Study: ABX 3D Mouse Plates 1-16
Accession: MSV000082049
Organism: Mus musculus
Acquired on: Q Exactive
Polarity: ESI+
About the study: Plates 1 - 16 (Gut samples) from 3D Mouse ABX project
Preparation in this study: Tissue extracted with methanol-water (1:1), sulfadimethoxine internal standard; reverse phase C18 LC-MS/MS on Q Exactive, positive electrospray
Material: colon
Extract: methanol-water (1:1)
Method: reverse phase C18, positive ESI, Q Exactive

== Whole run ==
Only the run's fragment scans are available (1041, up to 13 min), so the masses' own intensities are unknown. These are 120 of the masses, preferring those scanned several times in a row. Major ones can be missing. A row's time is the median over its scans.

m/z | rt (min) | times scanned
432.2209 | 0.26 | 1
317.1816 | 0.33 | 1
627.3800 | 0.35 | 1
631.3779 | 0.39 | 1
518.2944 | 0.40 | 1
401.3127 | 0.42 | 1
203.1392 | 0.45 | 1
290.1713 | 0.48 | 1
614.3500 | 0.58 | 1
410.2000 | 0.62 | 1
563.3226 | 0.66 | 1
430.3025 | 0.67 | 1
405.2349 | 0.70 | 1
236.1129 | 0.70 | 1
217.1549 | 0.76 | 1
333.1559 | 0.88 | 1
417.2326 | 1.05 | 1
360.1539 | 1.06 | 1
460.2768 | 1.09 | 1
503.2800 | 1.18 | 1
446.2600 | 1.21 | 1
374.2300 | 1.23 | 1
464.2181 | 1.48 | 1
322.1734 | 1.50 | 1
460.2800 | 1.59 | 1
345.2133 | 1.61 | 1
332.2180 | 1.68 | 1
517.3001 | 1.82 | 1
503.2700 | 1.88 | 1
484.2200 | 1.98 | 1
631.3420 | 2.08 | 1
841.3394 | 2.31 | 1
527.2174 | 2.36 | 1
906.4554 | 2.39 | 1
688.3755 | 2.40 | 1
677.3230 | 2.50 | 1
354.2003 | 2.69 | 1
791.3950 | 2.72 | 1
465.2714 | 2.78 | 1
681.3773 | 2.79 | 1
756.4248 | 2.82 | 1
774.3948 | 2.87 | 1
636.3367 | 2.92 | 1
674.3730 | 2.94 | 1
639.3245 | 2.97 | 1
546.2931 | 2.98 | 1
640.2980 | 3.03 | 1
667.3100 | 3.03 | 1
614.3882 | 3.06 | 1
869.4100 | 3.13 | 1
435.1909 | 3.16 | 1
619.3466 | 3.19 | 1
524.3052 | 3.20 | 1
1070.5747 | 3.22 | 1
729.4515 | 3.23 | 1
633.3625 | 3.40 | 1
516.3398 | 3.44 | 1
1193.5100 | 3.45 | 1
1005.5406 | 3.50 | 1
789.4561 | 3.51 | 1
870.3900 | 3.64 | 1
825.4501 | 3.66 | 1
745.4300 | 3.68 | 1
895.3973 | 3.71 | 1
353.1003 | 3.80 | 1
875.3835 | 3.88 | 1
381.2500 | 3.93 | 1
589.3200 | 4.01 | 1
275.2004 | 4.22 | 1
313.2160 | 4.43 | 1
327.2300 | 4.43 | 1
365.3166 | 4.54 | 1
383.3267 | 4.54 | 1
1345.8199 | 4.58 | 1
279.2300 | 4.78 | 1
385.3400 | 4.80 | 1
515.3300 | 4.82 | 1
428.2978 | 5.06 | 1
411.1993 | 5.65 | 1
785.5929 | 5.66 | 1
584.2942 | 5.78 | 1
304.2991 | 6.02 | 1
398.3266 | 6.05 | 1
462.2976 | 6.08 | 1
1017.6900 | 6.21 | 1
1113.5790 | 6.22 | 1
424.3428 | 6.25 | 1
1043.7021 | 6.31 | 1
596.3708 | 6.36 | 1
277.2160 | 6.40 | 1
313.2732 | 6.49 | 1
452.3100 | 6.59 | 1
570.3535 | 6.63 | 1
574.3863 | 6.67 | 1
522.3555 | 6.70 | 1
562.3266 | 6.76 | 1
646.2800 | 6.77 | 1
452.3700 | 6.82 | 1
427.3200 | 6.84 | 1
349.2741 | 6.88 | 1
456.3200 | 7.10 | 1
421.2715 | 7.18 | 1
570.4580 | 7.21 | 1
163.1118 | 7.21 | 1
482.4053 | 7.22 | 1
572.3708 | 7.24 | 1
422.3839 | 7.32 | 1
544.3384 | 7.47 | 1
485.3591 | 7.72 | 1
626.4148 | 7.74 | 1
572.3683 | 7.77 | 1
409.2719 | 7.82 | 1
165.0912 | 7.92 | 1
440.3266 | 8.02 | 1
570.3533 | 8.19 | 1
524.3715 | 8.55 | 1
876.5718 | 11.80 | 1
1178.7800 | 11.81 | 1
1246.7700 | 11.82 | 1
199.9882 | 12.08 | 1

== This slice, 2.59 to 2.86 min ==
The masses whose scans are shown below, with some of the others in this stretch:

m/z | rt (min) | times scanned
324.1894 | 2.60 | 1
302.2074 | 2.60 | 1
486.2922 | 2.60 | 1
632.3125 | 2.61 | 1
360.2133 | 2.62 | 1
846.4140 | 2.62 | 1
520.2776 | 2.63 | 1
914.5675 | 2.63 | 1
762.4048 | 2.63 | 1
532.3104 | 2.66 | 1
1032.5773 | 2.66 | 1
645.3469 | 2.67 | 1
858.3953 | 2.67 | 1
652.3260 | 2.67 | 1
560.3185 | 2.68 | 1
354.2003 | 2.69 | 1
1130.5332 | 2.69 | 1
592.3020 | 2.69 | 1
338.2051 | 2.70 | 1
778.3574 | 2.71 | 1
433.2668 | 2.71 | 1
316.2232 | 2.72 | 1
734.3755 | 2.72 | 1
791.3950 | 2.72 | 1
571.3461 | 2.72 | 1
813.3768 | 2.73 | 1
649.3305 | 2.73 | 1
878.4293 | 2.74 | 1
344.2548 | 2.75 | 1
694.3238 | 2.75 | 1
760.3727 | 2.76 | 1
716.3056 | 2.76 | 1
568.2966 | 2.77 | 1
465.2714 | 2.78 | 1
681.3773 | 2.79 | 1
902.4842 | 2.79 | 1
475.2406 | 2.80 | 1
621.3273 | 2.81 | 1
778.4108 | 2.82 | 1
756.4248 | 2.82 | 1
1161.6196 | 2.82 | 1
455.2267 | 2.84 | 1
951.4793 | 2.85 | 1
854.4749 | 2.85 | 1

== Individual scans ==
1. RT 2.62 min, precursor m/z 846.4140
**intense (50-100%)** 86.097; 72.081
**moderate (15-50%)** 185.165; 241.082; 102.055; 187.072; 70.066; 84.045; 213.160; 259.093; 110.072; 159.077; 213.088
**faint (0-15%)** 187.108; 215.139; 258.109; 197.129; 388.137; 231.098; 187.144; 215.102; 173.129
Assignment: Low-mass fragments fit 173.129 C8H17N2O2+, 159.077 C6H11N2O3+, 110.072 C5H8N3+, 102.055 C4H8NO2+, 86.097 C5H12N+, 84.045 C4H6NO+, 72.081 C4H10N+, 70.066 C4H8N+. Often a marker: 110.072 (histidine immonium), 86.097 (leucine or isoleucine immonium), 84.045 (glutamate or glutamine fragment); isomers are possible. No confident formula. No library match.

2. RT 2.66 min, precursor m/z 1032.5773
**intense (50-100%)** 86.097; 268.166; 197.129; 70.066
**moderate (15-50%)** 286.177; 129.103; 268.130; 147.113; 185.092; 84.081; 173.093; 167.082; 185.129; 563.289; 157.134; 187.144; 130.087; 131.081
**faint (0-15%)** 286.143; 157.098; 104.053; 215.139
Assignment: Low-mass fragments fit 167.082 C8H11N2O2+, 157.134 C8H17N2O+, 157.098 C7H13N2O2+, 147.113 C6H15N2O2+, 131.081 C5H11N2O2+, 130.087 C6H12NO2+, 86.097 C5H12N+, 84.081 C5H10N+, 70.066 C4H8N+. Often a marker: 86.097 (leucine or isoleucine immonium), 84.081 (lysine or pipecolate immonium), 70.066 (proline immonium); isomers are possible. No confident formula. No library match.

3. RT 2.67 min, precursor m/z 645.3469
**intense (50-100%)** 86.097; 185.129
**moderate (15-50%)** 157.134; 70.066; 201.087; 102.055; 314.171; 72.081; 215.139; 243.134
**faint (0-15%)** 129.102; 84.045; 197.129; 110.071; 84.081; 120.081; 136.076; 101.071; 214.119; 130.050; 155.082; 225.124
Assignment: Tentative composition C28H49N6O11+. Confidence 0.73.
Annotated peaks:
  314.171 = C14H24N3O5+
  243.134 = C11H19N2O4+
  225.124 = C11H17N2O3+
  215.139 = C10H19N2O3+
  214.119 = C9H16N3O3+
  201.087 = C8H13N2O4+
  197.129 = C10H17N2O2+
  185.129 = C9H17N2O2+
  157.134 = C8H17N2O+
  155.082 = C7H11N2O2+
  136.076 = C8H10NO+
  130.050 = C5H8NO3+
  120.081 = C8H10N+
  110.071 = C5H8N3+
  102.055 = C4H8NO2+
  101.071 = C4H9N2O+
  86.097 = C5H12N+
  84.081 = C5H10N+
  84.045 = C4H6NO+
  72.081 = C4H10N+
  70.066 = C4H8N+

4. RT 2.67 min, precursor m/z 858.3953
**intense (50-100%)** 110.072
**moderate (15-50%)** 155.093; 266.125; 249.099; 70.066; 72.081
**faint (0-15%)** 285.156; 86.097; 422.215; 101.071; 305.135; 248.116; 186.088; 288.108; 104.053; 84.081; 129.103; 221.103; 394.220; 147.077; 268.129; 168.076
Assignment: Tentative composition C35H60N11O10S2+. Confidence 0.70.
Annotated peaks:
  186.088 = C7H12N3O3+
  155.093 = C6H11N4O+
  110.072 = C5H8N3+
  104.053 = C4H10NS+
  101.071 = C4H9N2O+
  86.097 = C5H12N+
  84.081 = C5H10N+
  72.081 = C4H10N+
  70.066 = C4H8N+

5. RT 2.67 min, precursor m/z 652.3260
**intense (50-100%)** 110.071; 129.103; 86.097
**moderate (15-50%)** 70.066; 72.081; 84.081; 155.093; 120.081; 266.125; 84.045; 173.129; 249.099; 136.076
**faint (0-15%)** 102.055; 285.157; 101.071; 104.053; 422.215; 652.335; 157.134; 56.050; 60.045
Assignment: Low-mass fragments fit 173.129 C8H17N2O2+, 157.134 C8H17N2O+, 155.093 C6H11N4O+, 136.076 C8H10NO+, 120.081 C8H10N+, 110.071 C5H8N3+, 102.055 C4H8NO2+, 101.071 C4H9N2O+, 86.097 C5H12N+, 84.081 C5H10N+, 84.045 C4H6NO+, 72.081 C4H10N+, 70.066 C4H8N+, 60.045 C2H6NO+, 56.050 C3H6N+. Often a marker: 136.076 (tyrosine immonium), 120.081 (phenylalanine immonium), 110.071 (histidine immonium); isomers are possible. No confident formula. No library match.

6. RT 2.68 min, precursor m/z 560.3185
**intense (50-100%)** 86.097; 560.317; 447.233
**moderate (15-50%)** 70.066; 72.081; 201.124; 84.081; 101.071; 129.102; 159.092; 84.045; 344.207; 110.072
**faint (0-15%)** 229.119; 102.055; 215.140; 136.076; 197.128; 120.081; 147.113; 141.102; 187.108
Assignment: Low-mass fragments fit 159.092 C10H11N2+, 147.113 C6H15N2O2+, 136.076 C8H10NO+, 120.081 C8H10N+, 110.072 C5H8N3+, 102.055 C4H8NO2+, 101.071 C4H9N2O+, 86.097 C5H12N+, 84.081 C5H10N+, 84.045 C4H6NO+, 72.081 C4H10N+, 70.066 C4H8N+. Often a marker: 159.092 (tryptophan immonium), 110.072 (histidine immonium), 86.097 (leucine or isoleucine immonium); isomers are possible. Formula candidates: C26H46N3O10+ 0.36. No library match.

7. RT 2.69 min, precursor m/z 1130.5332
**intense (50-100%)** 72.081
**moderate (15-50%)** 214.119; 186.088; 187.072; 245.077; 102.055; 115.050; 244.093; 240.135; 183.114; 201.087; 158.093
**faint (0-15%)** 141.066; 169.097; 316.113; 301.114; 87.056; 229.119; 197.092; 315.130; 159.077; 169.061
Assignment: Low-mass fragments fit 169.097 C8H13N2O2+, 169.061 C7H9N2O3+, 159.077 C6H11N2O3+, 158.093 C6H12N3O2+, 141.066 C6H9N2O2+, 115.050 C4H7N2O2+, 102.055 C4H8NO2+, 87.056 C3H7N2O+, 72.081 C4H10N+. No confident formula. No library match.

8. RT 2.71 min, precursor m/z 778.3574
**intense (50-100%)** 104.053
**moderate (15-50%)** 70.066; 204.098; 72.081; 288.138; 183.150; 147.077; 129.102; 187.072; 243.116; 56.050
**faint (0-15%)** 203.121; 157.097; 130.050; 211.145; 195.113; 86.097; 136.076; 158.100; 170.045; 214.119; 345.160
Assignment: Low-mass fragments fit 157.097 C7H13N2O2+, 147.077 C5H11N2O3+, 136.076 C8H10NO+, 130.050 C5H8NO3+, 86.097 C5H12N+, 72.081 C4H10N+, 70.066 C4H8N+, 56.050 C3H6N+. Often a marker: 70.066 (proline immonium); isomers are possible. No confident formula. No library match.

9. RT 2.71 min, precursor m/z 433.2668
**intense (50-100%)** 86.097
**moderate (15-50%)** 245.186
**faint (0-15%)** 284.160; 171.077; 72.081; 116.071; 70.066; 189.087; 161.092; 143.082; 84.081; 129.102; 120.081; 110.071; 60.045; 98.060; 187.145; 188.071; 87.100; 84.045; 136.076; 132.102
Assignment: Ion C19H37N4O7+, likely [M+H]+ of C19H36N4O7; structure open. This scan alone may not settle the call. Confidence 0.85.
Candidates for C19H36N4O7 [M+H]+, with the chance of each:
  CC(C)CC(NC(=O)C(NC(=O)C(N)C(C)O)C(C)C)C(=O)NC(C(=O)O)C(C)O (in silico): 7%
  CCC(C)C(NC(=O)C(NC(=O)C(N)C(C)O)C(C)C)C(=O)NC(C(=O)O)C(C)O (in silico): 3%
  other: 90%
Annotated peaks:
  284.160 = C13H22N3O4+
  245.186 = C12H25N2O3+
  189.087 = C7H13N2O4+
  171.077 = C7H11N2O3+
  161.092 = C6H13N2O3+
  143.082 = C6H11N2O2+
  120.081 = C8H10N+
  116.071 = C5H10NO2+
  110.071 = C5H8N3+
  86.097 = C5H12N+
  84.081 = C5H10N+
  72.081 = C4H10N+
  70.066 = C4H8N+
  60.045 = C2H6NO+

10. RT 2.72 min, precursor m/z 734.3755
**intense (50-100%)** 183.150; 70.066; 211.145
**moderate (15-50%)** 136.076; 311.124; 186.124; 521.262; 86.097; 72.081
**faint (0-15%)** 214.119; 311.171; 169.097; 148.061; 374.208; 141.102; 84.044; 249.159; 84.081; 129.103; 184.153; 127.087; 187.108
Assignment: Ion C34H52N7O11+, likely [M+H]+ of C34H51N7O11; structure open. Confidence 0.80.
Annotated peaks:
  521.262 = C25H37N4O8+
  311.124 = C14H19N2O6+
  214.119 = C9H16N3O3+
  211.145 = C11H19N2O2+
  187.108 = C8H15N2O3+
  186.124 = C8H16N3O2+
  183.150 = C10H19N2O+
  169.097 = C8H13N2O2+
  148.061 = C5H10NO4+
  141.102 = C7H13N2O+
  136.076 = C8H10NO+
  127.087 = C6H11N2O+
  86.097 = C5H12N+
  84.081 = C5H10N+
  84.044 = C4H6NO+
  72.081 = C4H10N+
  70.066 = C4H8N+

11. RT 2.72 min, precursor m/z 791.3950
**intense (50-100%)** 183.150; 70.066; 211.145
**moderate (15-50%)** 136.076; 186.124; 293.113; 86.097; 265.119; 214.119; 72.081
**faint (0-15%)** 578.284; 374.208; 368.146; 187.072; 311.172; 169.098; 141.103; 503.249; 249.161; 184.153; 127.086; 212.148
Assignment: Ion C36H55N8O12+, likely [M+H]+ of C36H54N8O12; structure open. Confidence 0.81.
Annotated peaks:
  578.284 = C27H40N5O9+
  368.146 = C16H22N3O7+
  293.113 = C14H17N2O5+
  265.119 = C13H17N2O4+
  249.161 = C14H21N2O2+
  214.119 = C9H16N3O3+
  211.145 = C11H19N2O2+
  187.072 = C7H11N2O4+
  186.124 = C8H16N3O2+
  183.150 = C10H19N2O+
  169.098 = C8H13N2O2+
  141.103 = C7H13N2O+
  136.076 = C8H10NO+
  86.097 = C5H12N+
  72.081 = C4H10N+
  70.066 = C4H8N+

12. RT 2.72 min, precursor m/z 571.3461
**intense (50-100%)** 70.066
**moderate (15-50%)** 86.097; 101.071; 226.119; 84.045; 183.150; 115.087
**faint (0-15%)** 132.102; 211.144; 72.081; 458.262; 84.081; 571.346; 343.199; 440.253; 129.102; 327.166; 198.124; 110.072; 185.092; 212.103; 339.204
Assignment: Tentative composition C26H47N6O8+. Confidence 0.69.
Annotated peaks:
  571.346 = precursor
  458.262 = C20H36N5O7+
  339.204 = C16H27N4O4+
  327.166 = C14H23N4O5+
  226.119 = C10H16N3O3+
  212.103 = C9H14N3O3+
  211.144 = C11H19N2O2+
  198.124 = C9H16N3O2+
  185.092 = C8H13N2O3+
  183.150 = C10H19N2O+
  132.102 = C6H14NO2+
  115.087 = C5H11N2O+
  110.072 = C5H8N3+
  101.071 = C4H9N2O+
  86.097 = C5H12N+
  84.081 = C5H10N+
  84.045 = C4H6NO+
  72.081 = C4H10N+
  70.066 = C4H8N+

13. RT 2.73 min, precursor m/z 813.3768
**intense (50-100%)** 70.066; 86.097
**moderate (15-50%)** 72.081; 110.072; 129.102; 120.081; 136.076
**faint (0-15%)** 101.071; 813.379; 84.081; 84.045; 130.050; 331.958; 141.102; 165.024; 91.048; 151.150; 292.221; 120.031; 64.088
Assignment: Elutes with scan 11, and together they fit one molecule, C36H54N8O12, as [M+H]+ there and [M+Na]+ here. From this scan alone: Tentative composition C38H53N8O12+. This scan alone may not settle the call. Confidence 0.75.
Annotated peaks:
  813.379 = precursor
  141.102 = C7H13N2O+
  136.076 = C8H10NO+
  130.050 = C5H8NO3+
  120.081 = C8H10N+
  110.072 = C5H8N3+
  101.071 = C4H9N2O+
  86.097 = C5H12N+
  84.081 = C5H10N+
  84.045 = C4H6NO+
  72.081 = C4H10N+
  70.066 = C4H8N+

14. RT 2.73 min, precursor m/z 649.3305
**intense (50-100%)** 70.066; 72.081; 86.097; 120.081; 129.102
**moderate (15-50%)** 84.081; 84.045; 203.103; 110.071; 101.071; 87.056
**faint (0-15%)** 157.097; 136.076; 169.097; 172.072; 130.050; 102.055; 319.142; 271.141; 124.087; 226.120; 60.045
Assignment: Tentative composition C29H45N8O9+. This scan alone may not settle the call. Confidence 0.87.
Annotated peaks:
  319.142 = C16H15N8+
  271.141 = C11H19N4O4+
  226.120 = C10H16N3O3+
  203.103 = C8H15N2O4+
  172.072 = C6H10N3O3+
  169.097 = C8H13N2O2+
  157.097 = C7H13N2O2+
  136.076 = C8H10NO+
  130.050 = C5H8NO3+
  124.087 = C6H10N3+
  120.081 = C8H10N+
  110.071 = C5H8N3+
  102.055 = C4H8NO2+
  101.071 = C4H9N2O+
  87.056 = C3H7N2O+
  86.097 = C5H12N+
  84.081 = C5H10N+
  84.045 = C4H6NO+
  72.081 = C4H10N+
  70.066 = C4H8N+
  60.045 = C2H6NO+

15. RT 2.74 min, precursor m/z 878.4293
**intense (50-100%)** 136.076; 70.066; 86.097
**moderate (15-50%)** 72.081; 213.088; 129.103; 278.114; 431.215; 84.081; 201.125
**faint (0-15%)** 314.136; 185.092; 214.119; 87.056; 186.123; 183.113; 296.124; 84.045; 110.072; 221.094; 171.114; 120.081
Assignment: Ion C39H60N9O14+, likely [M+H]+ of C39H59N9O14; structure open. Confidence 0.74.
Annotated peaks:
  296.124 = C13H18N3O5+
  278.114 = C13H16N3O4+
  214.119 = C9H16N3O3+
  201.125 = C9H17N2O3+
  186.123 = C8H16N3O2+
  185.092 = C8H13N2O3+
  183.113 = C9H15N2O2+
  171.114 = C8H15N2O2+
  136.076 = C8H10NO+
  120.081 = C8H10N+
  110.072 = C5H8N3+
  87.056 = C3H7N2O+
  86.097 = C5H12N+
  84.081 = C5H10N+
  84.045 = C4H6NO+
  72.081 = C4H10N+
  70.066 = C4H8N+

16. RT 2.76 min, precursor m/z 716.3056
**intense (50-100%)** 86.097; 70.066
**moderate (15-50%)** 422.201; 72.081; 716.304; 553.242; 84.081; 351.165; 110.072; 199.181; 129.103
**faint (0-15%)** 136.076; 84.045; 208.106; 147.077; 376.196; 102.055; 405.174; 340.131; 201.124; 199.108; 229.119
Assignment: Ion C31H47N7NaO9S+, likely [M+Na]+ of C31H47N7O9S; structure open. This ion alone may not settle the call. Confidence 0.86.
Annotated peaks:
  716.304 = precursor
  229.119 = C10H17N2O4+
  208.106 = C8H15N3NaO2+
  201.124 = C9H17N2O3+
  199.181 = C11H23N2O+
  199.108 = C9H15N2O3+
  147.077 = C5H11N2O3+
  136.076 = C8H10NO+
  110.072 = C5H8N3+
  102.055 = C4H8NO2+
  86.097 = C5H12N+
  84.081 = C5H10N+
  84.045 = C4H6NO+
  72.081 = C4H10N+
  70.066 = C4H8N+

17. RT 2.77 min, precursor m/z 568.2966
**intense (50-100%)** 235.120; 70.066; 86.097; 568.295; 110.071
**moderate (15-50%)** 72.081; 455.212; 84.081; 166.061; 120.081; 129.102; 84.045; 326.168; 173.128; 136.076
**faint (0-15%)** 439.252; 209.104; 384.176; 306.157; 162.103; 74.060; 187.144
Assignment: Low-mass fragments fit 162.103 C9H12N3+, 136.076 C8H10NO+, 120.081 C8H10N+, 110.071 C5H8N3+, 86.097 C5H12N+, 84.081 C5H10N+, 84.045 C4H6NO+, 74.060 C3H8NO+, 72.081 C4H10N+, 70.066 C4H8N+. Often a marker: 136.076 (tyrosine immonium), 120.081 (phenylalanine immonium), 110.071 (histidine immonium); isomers are possible. No confident formula. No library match.

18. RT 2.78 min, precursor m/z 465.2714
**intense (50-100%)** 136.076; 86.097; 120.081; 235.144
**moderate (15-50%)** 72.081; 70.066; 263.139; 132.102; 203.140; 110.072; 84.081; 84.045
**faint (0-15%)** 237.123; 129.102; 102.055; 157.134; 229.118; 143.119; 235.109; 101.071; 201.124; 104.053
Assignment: Tentative composition C23H37N4O6+. Confidence 0.71.
Annotated peaks:
  263.139 = C14H19N2O3+
  237.123 = C12H17N2O3+
  235.144 = C13H19N2O2+
  235.109 = C12H15N2O3+
  229.118 = C10H17N2O4+
  203.140 = C9H19N2O3+
  201.124 = C9H17N2O3+
  157.134 = C8H17N2O+
  143.119 = C7H15N2O+
  136.076 = C8H10NO+
  132.102 = C6H14NO2+
  120.081 = C8H10N+
  110.072 = C5H8N3+
  102.055 = C4H8NO2+
  101.071 = C4H9N2O+
  86.097 = C5H12N+
  84.081 = C5H10N+
  84.045 = C4H6NO+
  72.081 = C4H10N+
  70.066 = C4H8N+

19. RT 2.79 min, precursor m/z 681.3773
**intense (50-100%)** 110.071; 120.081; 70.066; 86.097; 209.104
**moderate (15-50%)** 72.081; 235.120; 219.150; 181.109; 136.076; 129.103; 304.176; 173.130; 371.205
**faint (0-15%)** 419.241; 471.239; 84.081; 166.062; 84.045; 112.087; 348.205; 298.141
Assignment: Low-mass fragments fit 136.076 C8H10NO+, 120.081 C8H10N+, 112.087 C5H10N3+, 110.071 C5H8N3+, 86.097 C5H12N+, 84.081 C5H10N+, 84.045 C4H6NO+, 72.081 C4H10N+, 70.066 C4H8N+. Often a marker: 136.076 (tyrosine immonium), 120.081 (phenylalanine immonium), 110.071 (histidine immonium); isomers are possible. No confident formula. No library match.

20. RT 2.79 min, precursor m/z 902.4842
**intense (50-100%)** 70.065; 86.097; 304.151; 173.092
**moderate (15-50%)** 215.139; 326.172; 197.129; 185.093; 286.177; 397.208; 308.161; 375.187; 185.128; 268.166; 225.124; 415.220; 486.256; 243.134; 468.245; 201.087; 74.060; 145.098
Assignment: Tentative composition C39H68N9O15+. Confidence 0.66.
Annotated peaks:
  304.151 = C12H22N3O6+
  268.166 = C13H22N3O3+
  243.134 = C11H19N2O4+
  225.124 = C11H17N2O3+
  215.139 = C10H19N2O3+
  201.087 = C8H13N2O4+
  197.129 = C10H17N2O2+
  185.128 = C9H17N2O2+
  185.093 = C8H13N2O3+
  173.092 = C7H13N2O3+
  145.098 = C6H13N2O2+
  86.097 = C5H12N+
  74.060 = C3H8NO+
  70.065 = C4H8N+

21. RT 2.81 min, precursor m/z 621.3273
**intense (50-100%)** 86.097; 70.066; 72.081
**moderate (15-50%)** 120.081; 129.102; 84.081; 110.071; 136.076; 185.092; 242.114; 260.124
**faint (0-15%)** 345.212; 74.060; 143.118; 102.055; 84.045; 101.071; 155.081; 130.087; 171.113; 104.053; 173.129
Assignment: Ion C26H49N6O9S+, likely [M+H]+ of C26H48N6O9S; structure open. Confidence 0.89. Class: Carboxylic acids and derivatives. This scan alone may not settle the call.
Annotated peaks:
  260.124 = C10H18N3O5+
  242.114 = C10H16N3O4+
  185.092 = C8H13N2O3+
  173.129 = C8H17N2O2+
  171.113 = C8H15N2O2+
  155.081 = C7H11N2O2+
  143.118 = C7H15N2O+
  136.076 = C8H10NO+
  130.087 = C6H12NO2+
  120.081 = C8H10N+
  110.071 = C5H8N3+
  104.053 = C4H10NS+
  102.055 = C4H8NO2+
  101.071 = C4H9N2O+
  86.097 = C5H12N+
  84.081 = C5H10N+
  84.045 = C4H6NO+
  74.060 = C3H8NO+
  72.081 = C4H10N+
  70.066 = C4H8N+

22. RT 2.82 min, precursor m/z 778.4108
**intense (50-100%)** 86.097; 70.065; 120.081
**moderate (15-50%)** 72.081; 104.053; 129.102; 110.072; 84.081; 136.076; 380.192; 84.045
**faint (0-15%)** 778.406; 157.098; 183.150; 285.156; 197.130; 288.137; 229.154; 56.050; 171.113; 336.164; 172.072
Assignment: Tentative composition C35H56N9O11+. This ion alone may not settle the call. Confidence 0.56.
Annotated peaks:
  778.406 = precursor
  336.164 = C10H22N7O6+
  183.150 = C10H19N2O+
  172.072 = C6H10N3O3+
  171.113 = C8H15N2O2+
  157.098 = C7H13N2O2+
  136.076 = C8H10NO+
  120.081 = C8H10N+
  110.072 = C5H8N3+
  86.097 = C5H12N+
  84.081 = C5H10N+
  84.045 = C4H6NO+
  72.081 = C4H10N+
  70.065 = C4H8N+
  56.050 = C3H6N+

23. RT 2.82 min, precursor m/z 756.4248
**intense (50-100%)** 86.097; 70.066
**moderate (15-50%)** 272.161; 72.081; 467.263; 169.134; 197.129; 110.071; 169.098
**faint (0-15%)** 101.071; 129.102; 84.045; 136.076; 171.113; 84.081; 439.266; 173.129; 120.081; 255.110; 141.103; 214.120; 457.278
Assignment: Low-mass fragments fit 173.129 C8H17N2O2+, 171.113 C8H15N2O2+, 169.134 C9H17N2O+, 169.098 C8H13N2O2+, 141.103 C7H13N2O+, 136.076 C8H10NO+, 120.081 C8H10N+, 110.071 C5H8N3+, 101.071 C4H9N2O+, 86.097 C5H12N+, 84.081 C5H10N+, 84.045 C4H6NO+, 72.081 C4H10N+, 70.066 C4H8N+. Often a marker: 110.071 (histidine immonium), 86.097 (leucine or isoleucine immonium), 70.066 (proline immonium); isomers are possible. No confident formula. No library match.

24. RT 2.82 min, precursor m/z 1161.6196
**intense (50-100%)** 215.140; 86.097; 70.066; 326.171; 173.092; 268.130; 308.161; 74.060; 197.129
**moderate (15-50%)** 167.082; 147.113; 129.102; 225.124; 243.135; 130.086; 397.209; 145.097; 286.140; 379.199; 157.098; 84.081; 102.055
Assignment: Tentative composition C50H89N12O17S+. Confidence 0.53.
Annotated peaks:
  215.140 = C10H19N2O3+
  173.092 = C7H13N2O3+
  157.098 = C7H13N2O2+
  147.113 = C6H15N2O2+
  145.097 = C6H13N2O2+
  130.086 = C6H12NO2+
  102.055 = C4H8NO2+
  86.097 = C5H12N+
  84.081 = C5H10N+
  74.060 = C3H8NO+
  70.066 = C4H8N+

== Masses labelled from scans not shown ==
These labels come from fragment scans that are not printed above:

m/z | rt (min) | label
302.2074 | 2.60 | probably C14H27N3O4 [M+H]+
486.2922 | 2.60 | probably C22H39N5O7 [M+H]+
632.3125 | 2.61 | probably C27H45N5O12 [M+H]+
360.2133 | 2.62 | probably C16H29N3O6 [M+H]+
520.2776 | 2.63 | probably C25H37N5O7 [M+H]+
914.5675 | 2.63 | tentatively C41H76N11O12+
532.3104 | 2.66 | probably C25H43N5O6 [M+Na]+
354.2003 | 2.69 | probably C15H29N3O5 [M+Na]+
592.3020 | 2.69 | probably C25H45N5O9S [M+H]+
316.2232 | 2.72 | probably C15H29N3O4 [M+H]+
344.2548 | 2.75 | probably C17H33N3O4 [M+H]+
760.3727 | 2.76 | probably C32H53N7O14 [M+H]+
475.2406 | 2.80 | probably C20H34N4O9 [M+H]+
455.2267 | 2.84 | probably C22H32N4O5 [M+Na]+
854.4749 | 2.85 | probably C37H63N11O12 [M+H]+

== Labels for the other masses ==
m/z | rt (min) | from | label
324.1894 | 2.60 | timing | probably [M+Na]+ of the molecule that gives 302.2074 (C14H27N3O4)
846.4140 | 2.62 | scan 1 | unlabelled
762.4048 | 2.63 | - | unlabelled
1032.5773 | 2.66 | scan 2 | unlabelled
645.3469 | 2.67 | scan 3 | tentatively C28H49N6O11+
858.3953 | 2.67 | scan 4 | tentatively C35H60N11O10S2+
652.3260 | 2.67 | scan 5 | unlabelled
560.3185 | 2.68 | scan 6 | unlabelled
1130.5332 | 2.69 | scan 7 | unlabelled
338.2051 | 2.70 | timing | probably [M+Na]+ of the molecule that gives 316.2232 (C15H29N3O4)
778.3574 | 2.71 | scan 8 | unlabelled
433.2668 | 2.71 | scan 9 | probably C19H36N4O7 [M+H]+
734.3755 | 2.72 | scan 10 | probably C34H51N7O11 [M+H]+
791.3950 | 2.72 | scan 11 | probably C36H54N8O12 [M+H]+
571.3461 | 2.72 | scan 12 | tentatively C26H47N6O8+
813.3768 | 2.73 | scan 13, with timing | tentatively C38H53N8O12+, though it may just be [M+Na]+ of the molecule that gives 791.3950 (C36H54N8O12)
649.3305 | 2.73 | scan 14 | tentatively C29H45N8O9+
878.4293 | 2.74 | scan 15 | probably C39H59N9O14 [M+H]+
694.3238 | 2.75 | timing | probably [M+H]+ of the molecule that gives 716.3056 (C31H47N7O9S)
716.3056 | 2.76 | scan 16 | probably C31H47N7O9S [M+Na]+
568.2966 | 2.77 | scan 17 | unlabelled
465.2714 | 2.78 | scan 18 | tentatively C23H37N4O6+
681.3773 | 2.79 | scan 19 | unlabelled
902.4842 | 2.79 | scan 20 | tentatively C39H68N9O15+
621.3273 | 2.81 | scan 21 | probably C26H48N6O9S [M+H]+
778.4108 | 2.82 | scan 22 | tentatively C35H56N9O11+
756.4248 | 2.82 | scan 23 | unlabelled
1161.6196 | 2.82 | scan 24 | tentatively C50H89N12O17S+
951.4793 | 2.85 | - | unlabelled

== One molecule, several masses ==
- At 2.60 min, 2 masses probably come from one molecule, C14H27N3O4: 302.2074 [M+H]+ and 324.1894 [M+Na]+.
- At 2.72 min, 2 masses probably come from one molecule, C15H29N3O4: 316.2232 [M+H]+ and 338.2051 [M+Na]+.
- At 2.76 min, 2 masses probably come from one molecule, C31H47N7O9S: 716.3056 [M+Na]+ and 694.3238 [M+H]+.